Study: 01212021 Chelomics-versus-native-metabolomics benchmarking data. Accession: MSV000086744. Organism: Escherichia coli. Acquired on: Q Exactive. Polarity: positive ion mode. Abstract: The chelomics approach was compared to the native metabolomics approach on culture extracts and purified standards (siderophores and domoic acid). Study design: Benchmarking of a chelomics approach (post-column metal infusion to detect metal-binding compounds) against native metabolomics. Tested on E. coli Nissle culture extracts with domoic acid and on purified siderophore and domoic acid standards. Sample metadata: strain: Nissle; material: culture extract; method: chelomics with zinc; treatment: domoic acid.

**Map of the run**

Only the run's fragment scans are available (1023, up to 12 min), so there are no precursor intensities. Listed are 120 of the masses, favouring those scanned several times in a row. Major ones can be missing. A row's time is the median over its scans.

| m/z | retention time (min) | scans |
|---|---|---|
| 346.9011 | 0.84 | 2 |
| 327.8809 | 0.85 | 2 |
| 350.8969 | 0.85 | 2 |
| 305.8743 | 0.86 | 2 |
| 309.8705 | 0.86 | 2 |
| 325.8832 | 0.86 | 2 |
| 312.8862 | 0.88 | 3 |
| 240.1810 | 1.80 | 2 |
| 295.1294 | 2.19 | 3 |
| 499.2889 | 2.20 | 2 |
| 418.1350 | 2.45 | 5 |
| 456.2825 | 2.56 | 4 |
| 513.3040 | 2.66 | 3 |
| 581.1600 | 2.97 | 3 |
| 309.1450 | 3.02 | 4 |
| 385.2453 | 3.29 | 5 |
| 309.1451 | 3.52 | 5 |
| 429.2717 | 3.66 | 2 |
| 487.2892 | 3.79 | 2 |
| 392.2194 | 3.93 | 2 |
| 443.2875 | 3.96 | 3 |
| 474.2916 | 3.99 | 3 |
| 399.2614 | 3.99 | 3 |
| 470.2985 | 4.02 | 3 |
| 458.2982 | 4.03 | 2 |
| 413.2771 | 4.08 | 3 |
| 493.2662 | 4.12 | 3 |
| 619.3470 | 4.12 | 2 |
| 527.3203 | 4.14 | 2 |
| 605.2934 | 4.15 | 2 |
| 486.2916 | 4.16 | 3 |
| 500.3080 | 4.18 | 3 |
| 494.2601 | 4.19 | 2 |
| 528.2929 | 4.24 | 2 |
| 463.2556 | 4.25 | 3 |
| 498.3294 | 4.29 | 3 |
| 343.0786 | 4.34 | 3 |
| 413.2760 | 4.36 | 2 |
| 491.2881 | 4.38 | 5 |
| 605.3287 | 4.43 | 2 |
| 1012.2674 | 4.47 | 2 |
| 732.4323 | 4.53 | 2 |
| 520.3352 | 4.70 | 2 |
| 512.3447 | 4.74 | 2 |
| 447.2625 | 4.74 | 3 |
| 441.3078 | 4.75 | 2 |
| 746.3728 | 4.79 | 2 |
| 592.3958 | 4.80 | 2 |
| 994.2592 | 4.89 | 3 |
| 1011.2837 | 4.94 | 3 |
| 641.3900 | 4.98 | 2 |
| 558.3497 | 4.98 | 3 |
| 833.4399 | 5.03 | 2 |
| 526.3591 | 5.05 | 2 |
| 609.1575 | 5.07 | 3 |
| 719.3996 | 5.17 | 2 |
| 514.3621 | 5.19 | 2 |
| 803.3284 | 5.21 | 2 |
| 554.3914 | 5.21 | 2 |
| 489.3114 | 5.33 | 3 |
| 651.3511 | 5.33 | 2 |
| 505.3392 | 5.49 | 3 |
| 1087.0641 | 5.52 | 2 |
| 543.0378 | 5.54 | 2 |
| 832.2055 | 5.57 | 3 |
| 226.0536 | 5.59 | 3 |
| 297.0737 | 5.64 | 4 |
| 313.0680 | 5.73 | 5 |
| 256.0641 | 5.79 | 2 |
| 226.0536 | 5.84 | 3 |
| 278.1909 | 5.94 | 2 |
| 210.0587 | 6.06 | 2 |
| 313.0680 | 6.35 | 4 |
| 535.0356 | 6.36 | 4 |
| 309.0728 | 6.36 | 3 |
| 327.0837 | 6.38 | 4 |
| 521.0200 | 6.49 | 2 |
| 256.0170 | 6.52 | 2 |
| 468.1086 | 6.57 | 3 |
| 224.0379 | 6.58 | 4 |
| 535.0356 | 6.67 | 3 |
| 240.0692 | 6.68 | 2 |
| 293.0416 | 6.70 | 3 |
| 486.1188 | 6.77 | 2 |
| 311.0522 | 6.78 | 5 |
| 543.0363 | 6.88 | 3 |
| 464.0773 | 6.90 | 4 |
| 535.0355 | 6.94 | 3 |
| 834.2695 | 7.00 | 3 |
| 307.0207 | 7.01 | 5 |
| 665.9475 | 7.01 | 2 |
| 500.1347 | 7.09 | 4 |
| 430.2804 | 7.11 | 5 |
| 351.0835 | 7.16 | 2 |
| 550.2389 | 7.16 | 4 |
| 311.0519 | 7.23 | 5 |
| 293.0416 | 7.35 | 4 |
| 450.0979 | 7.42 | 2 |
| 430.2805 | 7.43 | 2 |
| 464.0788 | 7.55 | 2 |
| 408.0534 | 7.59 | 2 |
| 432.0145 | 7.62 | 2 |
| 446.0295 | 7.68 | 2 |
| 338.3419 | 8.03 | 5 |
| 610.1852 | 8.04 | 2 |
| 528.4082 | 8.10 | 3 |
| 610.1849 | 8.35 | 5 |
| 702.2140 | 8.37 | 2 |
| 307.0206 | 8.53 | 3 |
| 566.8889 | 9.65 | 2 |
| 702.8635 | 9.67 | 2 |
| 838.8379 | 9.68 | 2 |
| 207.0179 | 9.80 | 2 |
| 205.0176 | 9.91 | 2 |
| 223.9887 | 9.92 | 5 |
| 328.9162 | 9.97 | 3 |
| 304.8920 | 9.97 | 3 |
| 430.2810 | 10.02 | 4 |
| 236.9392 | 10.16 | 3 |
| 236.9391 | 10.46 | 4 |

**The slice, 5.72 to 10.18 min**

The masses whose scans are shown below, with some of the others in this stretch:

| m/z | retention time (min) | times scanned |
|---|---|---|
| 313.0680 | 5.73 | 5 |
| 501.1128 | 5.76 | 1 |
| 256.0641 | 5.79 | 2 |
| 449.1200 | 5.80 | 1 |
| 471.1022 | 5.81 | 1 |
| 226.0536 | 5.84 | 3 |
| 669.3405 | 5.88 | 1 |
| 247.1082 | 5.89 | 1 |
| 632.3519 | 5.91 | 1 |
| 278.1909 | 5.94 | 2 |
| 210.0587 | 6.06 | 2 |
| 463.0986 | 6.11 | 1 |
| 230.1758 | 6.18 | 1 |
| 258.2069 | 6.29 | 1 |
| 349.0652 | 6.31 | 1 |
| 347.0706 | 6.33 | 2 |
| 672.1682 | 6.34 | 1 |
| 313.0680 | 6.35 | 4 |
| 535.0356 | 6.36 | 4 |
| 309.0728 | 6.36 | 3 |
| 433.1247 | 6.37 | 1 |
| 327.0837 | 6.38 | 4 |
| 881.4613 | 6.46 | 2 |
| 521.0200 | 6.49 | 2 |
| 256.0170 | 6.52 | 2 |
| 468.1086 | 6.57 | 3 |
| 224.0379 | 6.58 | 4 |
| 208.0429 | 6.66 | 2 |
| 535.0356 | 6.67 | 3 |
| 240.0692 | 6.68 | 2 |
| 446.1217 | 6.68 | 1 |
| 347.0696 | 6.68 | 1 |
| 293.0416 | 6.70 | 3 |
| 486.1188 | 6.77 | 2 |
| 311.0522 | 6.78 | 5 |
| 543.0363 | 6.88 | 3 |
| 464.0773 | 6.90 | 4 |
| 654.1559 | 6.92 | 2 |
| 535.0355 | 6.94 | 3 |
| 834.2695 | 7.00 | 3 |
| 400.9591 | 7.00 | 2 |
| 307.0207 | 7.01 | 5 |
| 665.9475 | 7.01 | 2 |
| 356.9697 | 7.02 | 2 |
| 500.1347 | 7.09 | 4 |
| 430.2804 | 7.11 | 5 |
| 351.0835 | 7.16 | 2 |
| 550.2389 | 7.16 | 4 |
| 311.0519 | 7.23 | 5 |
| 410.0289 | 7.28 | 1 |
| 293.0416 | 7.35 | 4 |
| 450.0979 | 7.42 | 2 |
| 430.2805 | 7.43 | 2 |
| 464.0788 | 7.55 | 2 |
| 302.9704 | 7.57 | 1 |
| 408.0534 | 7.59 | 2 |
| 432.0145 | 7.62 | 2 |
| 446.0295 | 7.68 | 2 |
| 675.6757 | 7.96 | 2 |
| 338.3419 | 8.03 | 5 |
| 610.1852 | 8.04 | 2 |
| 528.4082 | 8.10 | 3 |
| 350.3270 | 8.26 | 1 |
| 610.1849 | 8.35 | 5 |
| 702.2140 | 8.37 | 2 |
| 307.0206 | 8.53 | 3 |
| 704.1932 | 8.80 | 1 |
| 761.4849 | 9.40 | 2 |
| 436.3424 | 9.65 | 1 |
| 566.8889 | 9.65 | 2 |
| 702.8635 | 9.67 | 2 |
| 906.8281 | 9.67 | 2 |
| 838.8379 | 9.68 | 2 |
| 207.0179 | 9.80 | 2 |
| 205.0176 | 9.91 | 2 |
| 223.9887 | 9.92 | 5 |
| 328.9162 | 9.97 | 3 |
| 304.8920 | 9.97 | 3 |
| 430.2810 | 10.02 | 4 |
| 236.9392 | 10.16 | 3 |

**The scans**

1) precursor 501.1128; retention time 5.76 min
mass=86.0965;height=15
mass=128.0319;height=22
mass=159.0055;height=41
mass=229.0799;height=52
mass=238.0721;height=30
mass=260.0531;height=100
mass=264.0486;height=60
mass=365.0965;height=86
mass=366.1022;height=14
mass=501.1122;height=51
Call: C21H22N2NaO11+; most likely C21H22N2O11 as [M+Na]+. No structure assigned. Another ion of the same compound would help confirm this.
Annotated peaks:
  m/z 86.0965 C5H12N+
  m/z 128.0319 C3H7NNaO3+
  m/z 159.0055 C7H4NaO3+
  m/z 229.0799 C7H14N2NaO5+
  m/z 238.0721 C11H12NO5+
  m/z 260.0531 C11H11NNaO5+
  m/z 264.0486 C10H11NNaO6+
  m/z 501.1122 C21H22N2NaO11+ precursor

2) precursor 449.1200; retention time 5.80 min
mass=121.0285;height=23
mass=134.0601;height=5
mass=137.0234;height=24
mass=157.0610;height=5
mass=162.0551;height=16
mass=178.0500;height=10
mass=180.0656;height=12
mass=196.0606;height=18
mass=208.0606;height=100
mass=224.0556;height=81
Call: C20H21N2O10+; most likely C20H20N2O10 as [M+H]+. No structure assigned. Class: Peptidomimetics.
Annotated peaks:
  m/z 121.0285 C7H5O2+
  m/z 134.0601 C8H8NO+
  m/z 137.0234 C7H5O3+
  m/z 157.0610 C6H9N2O3+
  m/z 162.0551 C9H8NO2+
  m/z 178.0500 C9H8NO3+
  m/z 180.0656 C9H10NO3+
  m/z 196.0606 C9H10NO4+
  m/z 208.0606 C10H10NO4+
  m/z 224.0556 C10H10NO5+

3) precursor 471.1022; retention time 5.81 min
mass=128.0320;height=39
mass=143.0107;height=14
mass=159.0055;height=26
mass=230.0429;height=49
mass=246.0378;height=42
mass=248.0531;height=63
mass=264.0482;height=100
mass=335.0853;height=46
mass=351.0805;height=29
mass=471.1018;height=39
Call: Appears at about the same time as scan 2, and the two masses fit one molecule, C20H20N2O10, as [M+H]+ there and [M+Na]+ here. That would make the ion C20H20N2NaO10+.
Annotated peaks:
  m/z 128.0320 C3H7NNaO3+
  m/z 143.0107 C7H4NaO2+
  m/z 159.0055 C7H4NaO3+
  m/z 230.0429 C10H9NNaO4+
  m/z 246.0378 C10H9NNaO5+
  m/z 248.0531 C10H11NNaO5+
  m/z 264.0482 C10H11NNaO6+
  m/z 335.0853 C13H16N2NaO7+
  m/z 351.0805 C13H16N2NaO8+
  m/z 471.1018 C20H20N2NaO10+ precursor
Structure candidates for C20H20N2O10 [M+Na]+, most likely first:
  9% O=C(NC(CO)C(=O)OCC(NC(=O)c1cccc(O)c1O)C(=O)O)c1ccccc1O (in silico)
  8% O=C(NC(COC(=O)C(CO)NC(=O)c1cccc(O)c1O)C(=O)O)c1ccccc1O (in silico)
  83% something else

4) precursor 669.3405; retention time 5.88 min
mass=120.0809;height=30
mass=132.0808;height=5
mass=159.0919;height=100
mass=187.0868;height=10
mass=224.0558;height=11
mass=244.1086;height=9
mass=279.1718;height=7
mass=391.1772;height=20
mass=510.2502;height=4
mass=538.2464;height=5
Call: C37H45N6O6+; most likely C37H44N6O6 as [M+H]+. No structure assigned.
Annotated peaks:
  m/z 120.0809 C8H10N+
  m/z 132.0808 C9H10N+
  m/z 159.0919 C10H11N2+
  m/z 187.0868 C11H11N2O+
  m/z 224.0558 C10H10NO5+
  m/z 244.1086 C13H14N3O2+
  m/z 279.1718 C15H23N2O3+
  m/z 391.1772 C22H23N4O3+
  m/z 510.2502 C30H32N5O3+
  m/z 538.2464 C31H32N5O4+

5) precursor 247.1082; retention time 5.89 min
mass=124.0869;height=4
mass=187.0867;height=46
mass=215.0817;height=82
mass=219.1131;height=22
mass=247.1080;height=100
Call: C13H15N2O3+; most likely C13H14N2O3 as [M+H]+. No structure assigned.
Annotated peaks:
  m/z 187.0867 C11H11N2O+ (loss of C2H4O2)
  m/z 215.0817 C12H11N2O2+ (loss of CH4O)
  m/z 219.1131 C12H15N2O2+ (loss of CO)
  m/z 247.1080 C13H15N2O3+ precursor
Structure candidates for C13H14N2O3 [M+H]+, most likely first:
  21% COC1CC2C(=O)Nc3ccccc3C(=O)N2C1
  8% COC1CCN2C(=O)c3ccccc3NC(=O)C12
  71% something else

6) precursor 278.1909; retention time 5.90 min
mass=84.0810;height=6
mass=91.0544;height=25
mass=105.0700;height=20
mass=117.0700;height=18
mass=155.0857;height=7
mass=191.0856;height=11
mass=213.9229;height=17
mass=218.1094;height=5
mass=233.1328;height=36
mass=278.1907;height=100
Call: Composition C20H24N+; not identified further.
Annotated peaks:
  m/z 84.0810 C5H10N+
  m/z 91.0544 C7H7+
  m/z 105.0700 C8H9+
  m/z 117.0700 C9H9+
  m/z 155.0857 C12H11+
  m/z 191.0856 C15H11+ (loss of C5H13N)
  m/z 218.1094 C17H14+•
  m/z 233.1328 C18H17+ (loss of C2H7N)
  m/z 278.1907 C20H24N+ precursor

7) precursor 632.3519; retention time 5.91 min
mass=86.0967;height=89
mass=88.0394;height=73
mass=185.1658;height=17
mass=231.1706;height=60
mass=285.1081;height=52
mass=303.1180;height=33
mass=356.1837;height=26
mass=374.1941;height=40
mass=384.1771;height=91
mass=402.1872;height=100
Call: C28H50N5O11+; most likely C28H49N5O11 as [M+H]+. No structure assigned.
Annotated peaks:
  m/z 86.0967 C5H12N+
  m/z 88.0394 C3H6NO2+
  m/z 185.1658 C10H21N2O+
  m/z 231.1706 C11H23N2O3+
  m/z 285.1081 C12H17N2O6+
  m/z 384.1771 C17H26N3O7+
  m/z 402.1872 C17H28N3O8+

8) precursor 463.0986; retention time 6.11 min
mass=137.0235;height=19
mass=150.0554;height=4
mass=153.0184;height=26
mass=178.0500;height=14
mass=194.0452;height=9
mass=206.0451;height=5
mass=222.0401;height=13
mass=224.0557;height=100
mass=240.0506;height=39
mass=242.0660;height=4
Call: Composition C20H19N2O11+; not identified further.
Annotated peaks:
  m/z 137.0235 C7H5O3+
  m/z 150.0554 C8H8NO2+
  m/z 153.0184 C7H5O4+
  m/z 178.0500 C9H8NO3+
  m/z 194.0452 C9H8NO4+
  m/z 206.0451 C10H8NO4+
  m/z 222.0401 C10H8NO5+
  m/z 224.0557 C10H10NO5+
  m/z 240.0506 C10H10NO6+
  m/z 242.0660 C10H12NO6+

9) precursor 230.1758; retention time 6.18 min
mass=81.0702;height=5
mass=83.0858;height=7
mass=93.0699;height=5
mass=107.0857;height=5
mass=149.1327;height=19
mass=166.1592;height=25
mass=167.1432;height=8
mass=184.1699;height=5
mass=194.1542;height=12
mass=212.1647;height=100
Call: C12H24NO3+; most likely C12H23NO3 as [M+H]+. No structure assigned.
Annotated peaks:
  m/z 81.0702 C6H9+
  m/z 83.0858 C6H11+
  m/z 93.0699 C7H9+
  m/z 107.0857 C8H11+
  m/z 149.1327 C11H17+
  m/z 166.1592 C11H20N+ (loss of CH2O2 + H2O)
  m/z 167.1432 C11H19O+ (loss of CH5NO2)
  m/z 184.1699 C11H22NO+ (loss of CH2O2)
  m/z 194.1542 C12H20NO+ (loss of 2 H2O)
  m/z 212.1647 C12H22NO2+ (loss of H2O)
Structure candidates for C12H23NO3 [M+H]+, most likely first:
  21% 12-amino-12-oxododecanoic acid, NC(=O)CCCCCCCCCCC(=O)O (in silico)
  79% something else

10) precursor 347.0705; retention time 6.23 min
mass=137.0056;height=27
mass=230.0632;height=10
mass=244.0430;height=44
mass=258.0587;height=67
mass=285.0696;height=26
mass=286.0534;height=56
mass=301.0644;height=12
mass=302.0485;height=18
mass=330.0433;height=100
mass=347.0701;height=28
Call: Composition C16H15N2O5S+; not identified further.
Annotated peaks:
  m/z 137.0056 C7H5OS+
  m/z 230.0632 C13H12NOS+
  m/z 244.0430 C13H10NO2S+
  m/z 258.0587 C14H12NO2S+ (loss of C2H3NO3)
  m/z 285.0696 C15H13N2O2S+ (loss of CH2O3)
  m/z 286.0534 C15H12NO3S+ (loss of CH3NO2)
  m/z 301.0644 C15H13N2O3S+ (loss of CH2O2)
  m/z 302.0485 C15H12NO4S+ (loss of CH3NO)
  m/z 330.0433 C16H12NO5S+ (loss of NH3)
  m/z 347.0701 C16H15N2O5S+ precursor

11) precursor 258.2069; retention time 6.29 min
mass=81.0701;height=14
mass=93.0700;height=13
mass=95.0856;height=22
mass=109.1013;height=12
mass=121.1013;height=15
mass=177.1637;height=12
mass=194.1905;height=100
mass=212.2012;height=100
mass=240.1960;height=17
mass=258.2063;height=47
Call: C14H28NO3+; most likely C14H27NO3 as [M+H]+. No structure assigned.
Annotated peaks:
  m/z 81.0701 C6H9+
  m/z 93.0700 C7H9+
  m/z 95.0856 C7H11+
  m/z 109.1013 C8H13+
  m/z 121.1013 C9H13+
  m/z 177.1637 C13H21+
  m/z 194.1905 C13H24N+ (loss of CH2O2 + H2O)
  m/z 212.2012 C13H26NO+ (loss of CH2O2)
  m/z 240.1960 C14H26NO2+ (loss of H2O)
  m/z 258.2063 C14H28NO3+ precursor
Structure candidates for C14H27NO3 [M+H]+, most likely first:
  13% 2-amino-3-oxotetradecanoic acid, CCCCCCCCCCCC(=O)C(N)C(=O)O
  87% something else

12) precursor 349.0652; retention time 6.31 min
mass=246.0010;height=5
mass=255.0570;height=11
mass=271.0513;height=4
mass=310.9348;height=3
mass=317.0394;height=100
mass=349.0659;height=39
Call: C14H18N2NaO3S2+; most likely C14H18N2O3S2 as [M+Na]+. No structure assigned. Another ion of the same compound would help confirm this.
Annotated peaks:
  m/z 246.0010 C10H9NNaOS2+
  m/z 255.0570 C12H12N2NaOS+ (loss of C2H6O2S)
  m/z 317.0394 C13H14N2NaO2S2+ (loss of CH4O)
  m/z 349.0659 C14H18N2NaO3S2+ precursor

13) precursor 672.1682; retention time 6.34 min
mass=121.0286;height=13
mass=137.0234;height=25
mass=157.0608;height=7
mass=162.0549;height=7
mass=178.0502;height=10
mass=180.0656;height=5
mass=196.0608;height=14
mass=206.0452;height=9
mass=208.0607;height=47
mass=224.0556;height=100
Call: C30H30N3O15+; most likely C30H29N3O15 as [M+H]+. No structure assigned.
Annotated peaks:
  m/z 121.0286 C7H5O2+
  m/z 137.0234 C7H5O3+
  m/z 157.0608 C6H9N2O3+
  m/z 162.0549 C9H8NO2+
  m/z 178.0502 C9H8NO3+
  m/z 180.0656 C9H10NO3+
  m/z 196.0608 C9H10NO4+
  m/z 206.0452 C10H8NO4+
  m/z 208.0607 C10H10NO4+
  m/z 224.0556 C10H10NO5+
Structure candidates for C30H29N3O15 [M+H]+, most likely first:
  10% O=C(NC1COC(=O)C(NC(=O)c2cccc(O)c2O)COC(=O)C(NC(O)c2cccc(O)c2O)COC1=O)c1cccc(O)c1O
  6% O=C(NC(CO)C(=O)OCC(NC(=O)c1cccc(O)c1O)C(=O)OCC(NC(=O)c1cccc(O)c1O)C(=O)O)c1ccccc1O (in silico)
  4% O=C(NC(COC(=O)C(CO)NC(=O)c1cccc(O)c1O)C(=O)OCC(NC(=O)c1cccc(O)c1O)C(=O)O)c1ccccc1O (in silico)
  80% something else

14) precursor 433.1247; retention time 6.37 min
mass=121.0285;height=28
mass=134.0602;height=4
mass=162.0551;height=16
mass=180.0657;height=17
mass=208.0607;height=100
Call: C20H21N2O9+; most likely C20H20N2O9 as [M+H]+. No structure assigned.
Annotated peaks:
  m/z 121.0285 C7H5O2+
  m/z 162.0551 C9H8NO2+
  m/z 180.0657 C9H10NO3+
  m/z 208.0607 C10H10NO4+
Structure candidates for C20H20N2O9 [M+H]+, most likely first:
  20% O=C(NC(COC(=O)C(CO)NC(=O)c1ccccc1O)C(=O)O)c1ccccc1O (in silico)
  80% something else

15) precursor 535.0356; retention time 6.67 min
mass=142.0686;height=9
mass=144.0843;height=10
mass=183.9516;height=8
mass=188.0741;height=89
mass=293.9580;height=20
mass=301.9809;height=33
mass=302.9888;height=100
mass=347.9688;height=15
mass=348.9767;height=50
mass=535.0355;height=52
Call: Ranked ion formulas (unconfirmed): C14H19N2O18S+ 0.25. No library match.

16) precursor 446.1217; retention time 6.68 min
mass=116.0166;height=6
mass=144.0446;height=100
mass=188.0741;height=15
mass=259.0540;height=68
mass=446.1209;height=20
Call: Ranked ion formulas (unconfirmed): C21H24N3O4S2+ 0.28. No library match.

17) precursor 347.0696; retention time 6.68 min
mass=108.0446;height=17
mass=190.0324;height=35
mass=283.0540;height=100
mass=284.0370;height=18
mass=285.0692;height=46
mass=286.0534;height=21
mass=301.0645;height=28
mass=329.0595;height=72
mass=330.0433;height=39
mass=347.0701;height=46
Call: C16H15N2O5S+; most likely C16H14N2O5S as [M+H]+. No structure assigned.
Annotated peaks:
  m/z 108.0446 C6H6NO+
  m/z 190.0324 C10H8NOS+
  m/z 283.0540 C15H11N2O2S+ (loss of CH2O2 + H2O)
  m/z 284.0370 C15H10NO3S+ (loss of CH5NO2)
  m/z 285.0692 C15H13N2O2S+ (loss of CH2O3)
  m/z 286.0534 C15H12NO3S+ (loss of CH3NO2)
  m/z 301.0645 C15H13N2O3S+ (loss of CH2O2)
  m/z 329.0595 C16H13N2O4S+ (loss of H2O)
  m/z 330.0433 C16H12NO5S+ (loss of NH3)
  m/z 347.0701 C16H15N2O5S+ precursor

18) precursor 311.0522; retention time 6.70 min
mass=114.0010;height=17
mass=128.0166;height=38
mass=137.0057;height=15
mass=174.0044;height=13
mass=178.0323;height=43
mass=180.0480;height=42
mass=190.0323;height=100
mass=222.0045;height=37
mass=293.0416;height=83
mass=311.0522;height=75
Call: [M+H]+ of C13H14N2O3S2; best candidate, uncertain: O=C(O)C1CSC(C2CSC(c3ccccc3O)=N2)N1.
Annotated peaks:
  m/z 114.0010 C4H4NOS+
  m/z 128.0166 C5H6NOS+
  m/z 137.0057 C7H5OS+
  m/z 174.0044 C6H8NOS2+
  m/z 178.0323 C9H8NOS+
  m/z 180.0480 C9H10NOS+
  m/z 190.0323 C10H8NOS+
  m/z 222.0045 C10H8NOS2+ (loss of C3H7NO2)
  m/z 293.0416 C13H13N2O2S2+ (loss of H2O)
  m/z 311.0522 C13H15N2O3S2+ precursor
Structure candidates for C13H14N2O3S2 [M+H]+, most likely first:
  69% O=C(O)C1CSC(C2CSC(c3ccccc3O)=N2)N1
  31% something else

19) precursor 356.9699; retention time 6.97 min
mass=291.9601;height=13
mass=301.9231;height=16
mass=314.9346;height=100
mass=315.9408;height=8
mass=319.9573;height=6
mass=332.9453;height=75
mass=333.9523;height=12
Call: Likely inorganic or metal-containing ion.

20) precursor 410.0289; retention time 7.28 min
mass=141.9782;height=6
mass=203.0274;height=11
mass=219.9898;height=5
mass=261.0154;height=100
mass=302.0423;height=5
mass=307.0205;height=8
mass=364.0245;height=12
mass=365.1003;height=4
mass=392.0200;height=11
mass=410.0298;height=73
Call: Precursor loses CH2O2 to 364.0245. Ranked ion formulas (unconfirmed): C10H17N3NaO9S2+ 0.10. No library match.

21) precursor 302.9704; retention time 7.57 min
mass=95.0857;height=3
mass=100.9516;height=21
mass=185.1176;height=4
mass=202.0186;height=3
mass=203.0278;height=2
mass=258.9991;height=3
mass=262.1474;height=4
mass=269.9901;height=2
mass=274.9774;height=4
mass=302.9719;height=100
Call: Small ions: 95.0857 C7H11+. Ranked ion formulas (unconfirmed): C15H8ClOS2+ 0.08. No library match.

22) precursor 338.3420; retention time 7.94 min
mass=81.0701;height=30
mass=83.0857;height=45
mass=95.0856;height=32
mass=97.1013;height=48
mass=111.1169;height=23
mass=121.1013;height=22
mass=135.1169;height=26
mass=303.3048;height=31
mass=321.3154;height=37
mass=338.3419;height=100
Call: Composition C22H44NO+; not identified further. Class: Fatty Acyls. May be an in-source fragment.
Annotated peaks:
  m/z 81.0701 C6H9+
  m/z 83.0857 C6H11+
  m/z 95.0856 C7H11+
  m/z 97.1013 C7H13+
  m/z 111.1169 C8H15+
  m/z 121.1013 C9H13+
  m/z 135.1169 C10H15+
  m/z 303.3048 C22H39+ (loss of H2O + NH3)
  m/z 321.3154 C22H41O+ (loss of NH3)
  m/z 338.3419 C22H44NO+ precursor

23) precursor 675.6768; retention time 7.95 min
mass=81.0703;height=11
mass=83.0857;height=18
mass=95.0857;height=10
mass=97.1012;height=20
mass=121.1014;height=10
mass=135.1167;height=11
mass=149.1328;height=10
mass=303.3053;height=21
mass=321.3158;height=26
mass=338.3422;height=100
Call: Composition C44H87N2O2+; not identified further.
Annotated peaks:
  m/z 81.0703 C6H9+
  m/z 83.0857 C6H11+
  m/z 95.0857 C7H11+
  m/z 97.1012 C7H13+
  m/z 121.1014 C9H13+
  m/z 135.1167 C10H15+
  m/z 149.1328 C11H17+
  m/z 303.3053 C22H39+
  m/z 321.3158 C22H41O+
  m/z 338.3422 C22H44NO+

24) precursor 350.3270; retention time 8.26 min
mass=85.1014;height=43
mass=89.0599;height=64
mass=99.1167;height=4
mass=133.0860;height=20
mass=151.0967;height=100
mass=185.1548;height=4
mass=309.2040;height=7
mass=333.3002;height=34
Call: [M+NH4]+ of C19H40O4; a weak lead is 2-[2-(2-tridecoxyethoxy)ethoxy]ethanol, CCCCCCCCCCCCCOCCOCCOCCO or something close to it. Class: Organooxygen compounds.
Annotated peaks:
  m/z 85.1014 C6H13+
  m/z 99.1167 C7H15+
  m/z 151.0967 C6H15O4+
  m/z 333.3002 C19H41O4+ (loss of NH3)

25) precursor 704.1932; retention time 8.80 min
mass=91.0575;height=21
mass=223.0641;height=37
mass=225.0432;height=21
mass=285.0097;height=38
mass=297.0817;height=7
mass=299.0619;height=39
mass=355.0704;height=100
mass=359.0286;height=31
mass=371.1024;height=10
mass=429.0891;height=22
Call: Likely siloxane background ion.

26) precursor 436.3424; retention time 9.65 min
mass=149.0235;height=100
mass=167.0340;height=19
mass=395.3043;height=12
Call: C26H46NO4+; most likely C26H42O4 as [M+NH4]+. No structure assigned.
Annotated peaks:
  m/z 149.0235 C8H5O3+
  m/z 167.0340 C8H7O4+
  m/z 395.3043 C23H41NO4+•
Structure candidates for C26H42O4 [M+NH4]+, most likely first:
  10% Dinonyl phthalate, CCCCCCCCCOC(=O)c1ccccc1C(=O)OCCCCCCCCC
  3% dinonan-2-yl benzene-1,3-dicarboxylate, CCCCCCCC(C)OC(=O)c1cccc(C(=O)OC(C)CCCCCCC)c1
  3% Di(2,6-dimethyl-4-heptyl) phthalate, CC(C)CC(CC(C)C)OC(=O)c1ccccc1C(=O)OC(CC(C)C)CC(C)C
  84% something else

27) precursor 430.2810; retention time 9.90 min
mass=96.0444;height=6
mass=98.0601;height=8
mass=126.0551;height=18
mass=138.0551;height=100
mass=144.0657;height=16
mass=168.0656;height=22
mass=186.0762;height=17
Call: Composition C22H40NO7+; not identified further.
Annotated peaks:
  m/z 96.0444 C5H6NO+
  m/z 98.0601 C5H8NO+
  m/z 126.0551 C6H8NO2+
  m/z 138.0551 C7H8NO2+
  m/z 144.0657 C6H10NO3+
  m/z 168.0656 C8H10NO3+
  m/z 186.0762 C8H12NO4+
Structure candidates for C22H41NO8 [M+H-H2O]+, most likely first:
  9% CCCCCCCCCCCC(O)CC(=O)OC1C(O)C(CO)OC(O)C1NC(C)=O
  91% something else

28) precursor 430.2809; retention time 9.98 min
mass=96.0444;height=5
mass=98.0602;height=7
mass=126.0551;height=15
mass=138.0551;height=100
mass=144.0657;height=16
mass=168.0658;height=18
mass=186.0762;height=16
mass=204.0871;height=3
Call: Composition C22H40NO7+; not identified further.
Annotated peaks:
  m/z 96.0444 C5H6NO+
  m/z 98.0602 C5H8NO+
  m/z 126.0551 C6H8NO2+
  m/z 138.0551 C7H8NO2+
  m/z 144.0657 C6H10NO3+
  m/z 168.0658 C8H10NO3+
  m/z 186.0762 C8H12NO4+
Structure candidates for C22H41NO8 [M+H-H2O]+, most likely first:
  9% CCCCCCCCCCCC(O)CC(=O)OC1C(O)C(CO)OC(O)C1NC(C)=O
  91% something else

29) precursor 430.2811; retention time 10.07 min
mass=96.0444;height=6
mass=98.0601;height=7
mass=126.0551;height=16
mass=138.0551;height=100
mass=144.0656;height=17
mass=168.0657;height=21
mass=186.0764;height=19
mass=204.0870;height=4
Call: Composition C22H40NO7+; not identified further.
Annotated peaks:
  m/z 96.0444 C5H6NO+
  m/z 98.0601 C5H8NO+
  m/z 126.0551 C6H8NO2+
  m/z 138.0551 C7H8NO2+
  m/z 144.0656 C6H10NO3+
  m/z 168.0657 C8H10NO3+
  m/z 186.0764 C8H12NO4+
Structure candidates for C22H41NO8 [M+H-H2O]+, most likely first:
  9% CCCCCCCCCCCC(O)CC(=O)OC1C(O)C(CO)OC(O)C1NC(C)=O
  91% something else

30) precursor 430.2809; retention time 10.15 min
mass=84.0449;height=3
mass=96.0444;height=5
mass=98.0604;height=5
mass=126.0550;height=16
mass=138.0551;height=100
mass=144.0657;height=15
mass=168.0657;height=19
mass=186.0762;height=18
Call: Composition C22H40NO7+; not identified further. Class: Organooxygen compounds.
Annotated peaks:
  m/z 96.0444 C5H6NO+
  m/z 98.0604 C5H8NO+
  m/z 126.0550 C6H8NO2+
  m/z 138.0551 C7H8NO2+
  m/z 144.0657 C6H10NO3+
  m/z 168.0657 C8H10NO3+
  m/z 186.0762 C8H12NO4+
Structure candidates for C22H41NO8 [M+H-H2O]+, most likely first:
  9% CCCCCCCCCCCC(O)CC(=O)OC1C(O)C(CO)OC(O)C1NC(C)=O
  91% something else

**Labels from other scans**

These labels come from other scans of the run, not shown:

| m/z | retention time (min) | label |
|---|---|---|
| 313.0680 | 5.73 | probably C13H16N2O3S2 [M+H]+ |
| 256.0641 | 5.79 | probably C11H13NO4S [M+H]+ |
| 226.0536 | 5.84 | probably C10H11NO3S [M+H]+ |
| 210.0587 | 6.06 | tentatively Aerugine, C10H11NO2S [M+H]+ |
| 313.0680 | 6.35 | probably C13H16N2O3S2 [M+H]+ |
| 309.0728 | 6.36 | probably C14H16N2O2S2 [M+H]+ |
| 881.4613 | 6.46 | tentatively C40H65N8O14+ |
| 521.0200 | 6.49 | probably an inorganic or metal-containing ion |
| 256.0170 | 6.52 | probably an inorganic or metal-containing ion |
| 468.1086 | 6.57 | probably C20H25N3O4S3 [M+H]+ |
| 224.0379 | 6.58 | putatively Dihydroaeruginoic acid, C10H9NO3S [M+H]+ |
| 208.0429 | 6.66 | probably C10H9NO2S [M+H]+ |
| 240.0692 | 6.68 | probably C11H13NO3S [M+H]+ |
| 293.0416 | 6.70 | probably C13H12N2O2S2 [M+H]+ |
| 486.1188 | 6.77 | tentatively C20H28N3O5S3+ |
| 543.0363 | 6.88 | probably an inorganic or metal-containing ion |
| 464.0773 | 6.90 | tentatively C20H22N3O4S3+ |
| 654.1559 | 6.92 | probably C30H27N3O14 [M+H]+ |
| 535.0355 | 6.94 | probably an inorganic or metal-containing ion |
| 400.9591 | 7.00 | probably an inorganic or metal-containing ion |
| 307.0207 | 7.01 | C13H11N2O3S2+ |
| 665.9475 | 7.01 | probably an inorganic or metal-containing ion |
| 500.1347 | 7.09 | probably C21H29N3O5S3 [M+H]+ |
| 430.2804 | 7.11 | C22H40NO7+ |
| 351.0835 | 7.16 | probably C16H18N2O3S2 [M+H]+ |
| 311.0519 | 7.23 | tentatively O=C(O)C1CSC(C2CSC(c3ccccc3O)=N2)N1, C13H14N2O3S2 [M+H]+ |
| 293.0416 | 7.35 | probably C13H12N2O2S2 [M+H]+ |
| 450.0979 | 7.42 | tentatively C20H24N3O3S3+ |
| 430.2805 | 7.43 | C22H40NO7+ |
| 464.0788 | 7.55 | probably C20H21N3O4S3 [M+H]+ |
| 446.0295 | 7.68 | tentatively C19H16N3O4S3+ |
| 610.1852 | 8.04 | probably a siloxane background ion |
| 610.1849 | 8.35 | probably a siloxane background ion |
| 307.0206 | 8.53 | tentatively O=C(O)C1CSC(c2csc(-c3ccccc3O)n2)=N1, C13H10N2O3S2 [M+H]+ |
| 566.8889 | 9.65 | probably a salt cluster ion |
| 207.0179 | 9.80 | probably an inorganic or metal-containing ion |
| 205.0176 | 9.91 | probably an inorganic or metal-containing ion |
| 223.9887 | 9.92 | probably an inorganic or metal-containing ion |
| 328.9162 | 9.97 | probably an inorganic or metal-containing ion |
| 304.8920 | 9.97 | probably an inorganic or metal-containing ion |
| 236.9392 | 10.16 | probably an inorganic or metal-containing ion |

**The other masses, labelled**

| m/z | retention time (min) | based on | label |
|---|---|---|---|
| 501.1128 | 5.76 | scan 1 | probably C21H22N2O11 [M+Na]+ |
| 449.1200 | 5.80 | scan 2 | probably C20H20N2O10 [M+H]+ |
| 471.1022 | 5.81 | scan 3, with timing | probably [M+Na]+ of the molecule that gives 449.1200 (C20H20N2O10) |
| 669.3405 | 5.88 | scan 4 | probably C37H44N6O6 [M+H]+ |
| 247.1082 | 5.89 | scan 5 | probably C13H14N2O3 [M+H]+ |
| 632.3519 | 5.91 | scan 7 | probably C28H49N5O11 [M+H]+ |
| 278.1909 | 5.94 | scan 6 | C20H24N+ |
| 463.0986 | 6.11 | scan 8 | C20H19N2O11+ |
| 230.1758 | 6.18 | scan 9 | probably C12H23NO3 [M+H]+ |
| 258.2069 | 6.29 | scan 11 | probably C14H27NO3 [M+H]+ |
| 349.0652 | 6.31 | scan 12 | probably C14H18N2O3S2 [M+Na]+ |
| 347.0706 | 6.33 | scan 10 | C16H15N2O5S+ |
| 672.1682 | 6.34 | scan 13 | probably C30H29N3O15 [M+H]+ |
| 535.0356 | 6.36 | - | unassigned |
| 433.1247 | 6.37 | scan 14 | probably C20H20N2O9 [M+H]+ |
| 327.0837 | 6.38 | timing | probably [M+H]+ of the molecule that gives 349.0652 (C14H18N2O3S2) |
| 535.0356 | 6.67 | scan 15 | unassigned |
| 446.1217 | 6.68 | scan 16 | unassigned |
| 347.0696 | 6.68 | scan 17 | probably C16H14N2O5S [M+H]+ |
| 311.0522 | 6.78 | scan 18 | tentatively O=C(O)C1CSC(C2CSC(c3ccccc3O)=N2)N1, C13H14N2O3S2 [M+H]+ |
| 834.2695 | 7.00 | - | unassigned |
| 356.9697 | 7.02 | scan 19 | probably an inorganic or metal-containing ion |
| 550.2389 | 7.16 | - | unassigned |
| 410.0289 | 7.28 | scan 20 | unassigned |
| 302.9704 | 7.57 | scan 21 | unassigned |
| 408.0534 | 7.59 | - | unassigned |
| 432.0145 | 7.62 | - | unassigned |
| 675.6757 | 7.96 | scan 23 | C44H87N2O2+ |
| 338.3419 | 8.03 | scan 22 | C22H44NO+ |
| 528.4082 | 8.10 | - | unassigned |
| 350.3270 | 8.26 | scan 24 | tentatively 2-[2-(2-tridecoxyethoxy)ethoxy]ethanol or an isomer, C19H40O4 [M+NH4]+, usually a lab contaminant |
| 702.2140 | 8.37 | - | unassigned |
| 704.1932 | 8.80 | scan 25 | probably a siloxane background ion |
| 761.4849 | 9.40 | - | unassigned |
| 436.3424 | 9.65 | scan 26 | probably C26H42O4 [M+NH4]+ |
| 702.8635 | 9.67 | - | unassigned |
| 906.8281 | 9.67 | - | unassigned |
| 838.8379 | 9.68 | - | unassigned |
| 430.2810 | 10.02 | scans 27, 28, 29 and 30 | C22H40NO7+ |

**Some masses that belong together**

- At 5.80 min, 2 masses probably come from one molecule, C20H20N2O10: 449.1200 [M+H]+ and 471.1022 [M+Na]+.
- At 6.31 min, 2 masses probably come from one molecule, C14H18N2O3S2: 349.0652 [M+Na]+ and 327.0837 [M+H]+.